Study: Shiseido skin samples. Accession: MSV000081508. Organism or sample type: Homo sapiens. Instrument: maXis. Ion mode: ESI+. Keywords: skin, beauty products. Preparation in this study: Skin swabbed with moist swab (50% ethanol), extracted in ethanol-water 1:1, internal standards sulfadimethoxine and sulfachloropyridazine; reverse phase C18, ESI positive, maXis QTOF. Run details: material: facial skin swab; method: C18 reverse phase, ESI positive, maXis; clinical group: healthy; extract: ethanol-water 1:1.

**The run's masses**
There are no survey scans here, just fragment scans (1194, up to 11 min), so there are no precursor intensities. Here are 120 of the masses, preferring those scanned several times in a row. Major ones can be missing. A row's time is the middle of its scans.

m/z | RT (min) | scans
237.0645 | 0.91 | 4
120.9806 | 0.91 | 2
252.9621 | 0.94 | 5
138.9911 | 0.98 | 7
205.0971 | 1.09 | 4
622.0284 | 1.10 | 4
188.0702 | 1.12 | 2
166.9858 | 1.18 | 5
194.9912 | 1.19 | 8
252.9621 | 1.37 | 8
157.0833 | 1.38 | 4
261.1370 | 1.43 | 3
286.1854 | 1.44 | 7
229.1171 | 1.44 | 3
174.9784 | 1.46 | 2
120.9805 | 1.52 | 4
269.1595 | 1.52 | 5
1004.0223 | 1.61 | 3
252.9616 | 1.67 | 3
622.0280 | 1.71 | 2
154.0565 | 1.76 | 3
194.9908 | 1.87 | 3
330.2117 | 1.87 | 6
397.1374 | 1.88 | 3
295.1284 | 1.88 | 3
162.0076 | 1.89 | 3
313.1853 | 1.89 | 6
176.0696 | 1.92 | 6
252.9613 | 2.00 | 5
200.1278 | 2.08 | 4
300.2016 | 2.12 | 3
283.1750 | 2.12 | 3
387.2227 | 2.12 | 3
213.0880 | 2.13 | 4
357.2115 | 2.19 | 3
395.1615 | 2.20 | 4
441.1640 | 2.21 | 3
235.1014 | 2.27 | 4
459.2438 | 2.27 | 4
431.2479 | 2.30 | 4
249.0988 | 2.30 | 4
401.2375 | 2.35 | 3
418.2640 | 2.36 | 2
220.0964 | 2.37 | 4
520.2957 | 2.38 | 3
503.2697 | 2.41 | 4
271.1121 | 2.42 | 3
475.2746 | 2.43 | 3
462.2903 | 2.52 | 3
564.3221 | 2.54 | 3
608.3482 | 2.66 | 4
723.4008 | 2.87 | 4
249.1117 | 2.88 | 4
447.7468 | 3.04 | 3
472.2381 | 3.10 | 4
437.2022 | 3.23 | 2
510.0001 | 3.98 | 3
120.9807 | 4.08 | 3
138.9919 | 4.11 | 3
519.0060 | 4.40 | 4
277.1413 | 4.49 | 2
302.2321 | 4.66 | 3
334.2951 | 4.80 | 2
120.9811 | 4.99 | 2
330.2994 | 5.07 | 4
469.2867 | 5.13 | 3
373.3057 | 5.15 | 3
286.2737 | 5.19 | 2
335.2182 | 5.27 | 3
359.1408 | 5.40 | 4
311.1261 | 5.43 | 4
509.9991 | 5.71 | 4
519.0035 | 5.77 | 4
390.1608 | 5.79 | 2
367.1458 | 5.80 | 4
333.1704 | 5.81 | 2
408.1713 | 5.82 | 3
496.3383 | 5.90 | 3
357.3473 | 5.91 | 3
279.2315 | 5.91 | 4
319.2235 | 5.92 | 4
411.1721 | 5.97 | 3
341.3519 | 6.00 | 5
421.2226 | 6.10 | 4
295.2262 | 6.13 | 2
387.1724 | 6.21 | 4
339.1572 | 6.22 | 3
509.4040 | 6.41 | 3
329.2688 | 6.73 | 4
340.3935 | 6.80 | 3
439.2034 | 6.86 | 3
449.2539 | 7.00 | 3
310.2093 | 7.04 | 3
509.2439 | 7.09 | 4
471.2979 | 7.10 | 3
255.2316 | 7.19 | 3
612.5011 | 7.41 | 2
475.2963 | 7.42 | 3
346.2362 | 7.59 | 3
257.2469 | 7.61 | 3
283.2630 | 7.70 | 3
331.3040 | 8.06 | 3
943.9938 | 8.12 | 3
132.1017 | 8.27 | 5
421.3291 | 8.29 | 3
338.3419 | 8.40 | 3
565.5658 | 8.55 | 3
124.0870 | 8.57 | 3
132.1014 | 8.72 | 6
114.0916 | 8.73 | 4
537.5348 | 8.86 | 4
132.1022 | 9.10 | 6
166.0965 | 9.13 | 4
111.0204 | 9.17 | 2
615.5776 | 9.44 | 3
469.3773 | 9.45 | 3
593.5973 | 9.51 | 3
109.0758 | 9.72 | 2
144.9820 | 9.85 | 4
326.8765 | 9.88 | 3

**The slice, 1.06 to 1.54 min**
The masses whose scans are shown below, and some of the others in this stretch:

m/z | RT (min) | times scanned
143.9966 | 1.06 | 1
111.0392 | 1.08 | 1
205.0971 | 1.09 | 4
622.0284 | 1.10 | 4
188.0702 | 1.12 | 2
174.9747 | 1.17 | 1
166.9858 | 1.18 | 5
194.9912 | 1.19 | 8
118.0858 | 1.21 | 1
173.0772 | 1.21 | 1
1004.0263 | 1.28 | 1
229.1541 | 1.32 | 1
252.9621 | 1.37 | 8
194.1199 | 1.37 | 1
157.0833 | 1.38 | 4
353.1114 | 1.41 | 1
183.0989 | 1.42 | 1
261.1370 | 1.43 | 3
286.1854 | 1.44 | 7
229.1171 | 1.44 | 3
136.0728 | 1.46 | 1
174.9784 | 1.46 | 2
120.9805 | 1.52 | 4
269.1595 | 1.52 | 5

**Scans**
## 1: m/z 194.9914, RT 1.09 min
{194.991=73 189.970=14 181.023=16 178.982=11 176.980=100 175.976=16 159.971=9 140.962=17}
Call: Likely inorganic or metal-containing ion.

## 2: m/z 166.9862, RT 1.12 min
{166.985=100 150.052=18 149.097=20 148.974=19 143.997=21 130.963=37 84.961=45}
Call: Likely inorganic or metal-containing ion.

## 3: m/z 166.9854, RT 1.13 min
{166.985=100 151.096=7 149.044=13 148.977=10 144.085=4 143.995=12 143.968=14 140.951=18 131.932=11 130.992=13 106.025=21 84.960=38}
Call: Likely inorganic or metal-containing ion. A better scan would help confirm this.

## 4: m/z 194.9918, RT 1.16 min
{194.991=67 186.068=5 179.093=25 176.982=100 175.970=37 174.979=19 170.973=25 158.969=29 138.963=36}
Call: Best ion formula, uncertain: C6H4NaO6+. A better scan would help confirm this.

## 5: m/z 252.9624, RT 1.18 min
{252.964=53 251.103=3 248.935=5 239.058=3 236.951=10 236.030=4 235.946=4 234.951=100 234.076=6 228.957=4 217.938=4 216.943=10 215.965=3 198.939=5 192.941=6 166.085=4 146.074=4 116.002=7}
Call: Likely inorganic or metal-containing ion.

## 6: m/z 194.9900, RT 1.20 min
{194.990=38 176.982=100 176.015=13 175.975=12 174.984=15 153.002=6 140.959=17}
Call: Likely inorganic or metal-containing ion.

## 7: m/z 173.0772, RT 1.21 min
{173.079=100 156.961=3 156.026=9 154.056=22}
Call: Best ion formula, uncertain: C6H14NaO4+. This ion alone may not settle the call.

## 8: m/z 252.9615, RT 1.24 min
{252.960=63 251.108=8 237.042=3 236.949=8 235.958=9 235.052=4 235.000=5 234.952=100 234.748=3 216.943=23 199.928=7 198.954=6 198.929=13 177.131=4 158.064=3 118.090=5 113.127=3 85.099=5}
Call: Likely inorganic or metal-containing ion.

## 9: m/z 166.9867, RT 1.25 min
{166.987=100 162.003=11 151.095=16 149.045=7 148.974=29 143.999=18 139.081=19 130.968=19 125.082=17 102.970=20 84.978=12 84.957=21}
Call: Likely inorganic or metal-containing ion. A better scan would help confirm this.

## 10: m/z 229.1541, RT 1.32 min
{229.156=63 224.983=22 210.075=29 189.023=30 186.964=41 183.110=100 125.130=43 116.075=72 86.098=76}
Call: Composition C11H21N2O3+; not identified further. A better scan would help confirm this. Some main peaks are unassigned, so the spectrum may be mixed.

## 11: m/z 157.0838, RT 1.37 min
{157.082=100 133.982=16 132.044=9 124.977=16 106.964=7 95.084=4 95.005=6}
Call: Best ion formula, uncertain: C6H14NaO3+. A better scan would help confirm this.

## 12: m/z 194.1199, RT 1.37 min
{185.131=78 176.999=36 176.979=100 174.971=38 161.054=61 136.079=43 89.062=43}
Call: Likely inorganic or metal-containing ion. A better scan would help confirm this.

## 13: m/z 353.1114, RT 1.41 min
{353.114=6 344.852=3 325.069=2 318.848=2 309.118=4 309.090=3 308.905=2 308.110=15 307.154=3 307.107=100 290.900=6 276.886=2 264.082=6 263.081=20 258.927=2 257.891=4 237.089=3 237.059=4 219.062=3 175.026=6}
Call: Best ion formula, uncertain: C19H17N2O5+. A better scan would help confirm this.
Peak formulas, by exact mass: 263.081 = C16H11N2O2+ (C3H6O3 lost); 307.107 = C18H15N2O3+ (CH2O2 lost); 353.114 = C19H17N2O5+ (precursor)

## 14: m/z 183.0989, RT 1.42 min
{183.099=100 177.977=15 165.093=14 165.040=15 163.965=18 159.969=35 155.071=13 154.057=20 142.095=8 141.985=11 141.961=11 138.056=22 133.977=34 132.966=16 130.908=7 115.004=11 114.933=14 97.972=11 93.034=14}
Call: Likely inorganic or metal-containing ion. A better scan would help confirm this.

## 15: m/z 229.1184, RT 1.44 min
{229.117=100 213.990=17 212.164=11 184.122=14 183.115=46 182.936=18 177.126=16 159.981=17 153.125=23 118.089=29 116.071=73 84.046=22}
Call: [M+H]+ of C10H16N2O4; a weak lead is Pyroglutamylvaline, CC(C)C(NC(=O)C1CCC(=O)N1)C(=O)O or something close to it. Likely class: Carboxylic acids and derivatives.
Peak formulas, by exact mass: 84.046 = C4H6NO+ (C6H11NO3 lost); 116.071 = C5H10NO2+ (C5H7NO2 lost); 183.115 = C9H15N2O2+ (CH2O2 lost); 229.117 = C10H17N2O4+ (precursor)
Structure candidates for C10H16N2O4 [M+H]+, most likely first: 22% Pyroglutamylvaline, CC(C)C(NC(=O)C1CCC(=O)N1)C(=O)O; 5% Hydroxyprolyl-Proline, O=C(O)C1CCCN1C(=O)C1CC(O)CN1; 73% not listed

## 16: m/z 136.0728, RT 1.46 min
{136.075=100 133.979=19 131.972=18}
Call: Best ion formula, uncertain: C6H11NNaO+. This ion alone may not settle the call.

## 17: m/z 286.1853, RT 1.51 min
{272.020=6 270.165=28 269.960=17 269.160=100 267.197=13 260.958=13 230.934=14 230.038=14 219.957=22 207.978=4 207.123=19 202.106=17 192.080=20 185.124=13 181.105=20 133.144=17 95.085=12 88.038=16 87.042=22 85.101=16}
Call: Ion C11H28NO7+, likely [M+NH4]+ of C11H24O7; structure open. A better scan would help confirm this.
Peak formulas, by exact mass: 85.101 = C6H13+; 87.042 = C4H7O2+; 95.085 = C7H11+; 202.106 = C9H16NO4+; 207.123 = C9H19O5+; 269.160 = C11H25O7+ (NH3 lost)
Structure candidates for C11H24O7 [M+NH4]+, most likely first: 24% 1,3-bis[2-(2-hydroxyethoxy)ethoxy]propan-2-ol, OCCOCCOCC(O)COCCOCCO; 9% OCCOCC(CO)(COCCO)COCCO; 4% COCC(O)COCC(O)COCC(O)COC; 4% COCC(CO)(CO)COCC(CO)(CO)CO; 3% OCCOCCOCCOCC(CO)(CO)CO; 56% not listed

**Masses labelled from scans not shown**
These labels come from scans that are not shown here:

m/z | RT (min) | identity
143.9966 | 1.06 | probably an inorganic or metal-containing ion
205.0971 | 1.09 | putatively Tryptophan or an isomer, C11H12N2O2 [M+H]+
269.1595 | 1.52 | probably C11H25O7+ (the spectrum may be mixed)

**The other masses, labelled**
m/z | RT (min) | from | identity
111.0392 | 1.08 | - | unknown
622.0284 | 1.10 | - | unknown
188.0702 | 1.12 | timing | probably [M+H-NH3]+ of the molecule that gives 205.0971 (putatively Tryptophan or an isomer)
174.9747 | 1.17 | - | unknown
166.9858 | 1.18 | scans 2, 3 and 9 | probably an inorganic or metal-containing ion
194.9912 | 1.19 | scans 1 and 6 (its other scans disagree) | probably an inorganic or metal-containing ion
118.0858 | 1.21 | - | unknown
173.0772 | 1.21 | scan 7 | tentatively C6H14NaO4+
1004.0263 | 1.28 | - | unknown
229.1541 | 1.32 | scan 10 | probably C11H21N2O3+ (the spectrum may be mixed)
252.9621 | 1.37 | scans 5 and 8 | probably an inorganic or metal-containing ion
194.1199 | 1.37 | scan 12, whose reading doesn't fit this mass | unknown
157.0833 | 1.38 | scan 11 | tentatively C6H14NaO3+
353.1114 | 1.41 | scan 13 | tentatively C19H17N2O5+
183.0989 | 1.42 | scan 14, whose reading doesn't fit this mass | unknown
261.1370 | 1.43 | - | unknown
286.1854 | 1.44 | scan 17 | probably C11H24O7 [M+NH4]+
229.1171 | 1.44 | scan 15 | tentatively Pyroglutamylvaline or an isomer, C10H16N2O4 [M+H]+
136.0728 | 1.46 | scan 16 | tentatively C6H11NNaO+
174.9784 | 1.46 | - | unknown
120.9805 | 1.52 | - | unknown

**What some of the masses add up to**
- At 1.09 min, 2 masses probably come from one molecule, putatively Tryptophan or an isomer (C11H12N2O2): 205.0971 [M+H]+ and 188.0702 [M+H-NH3]+.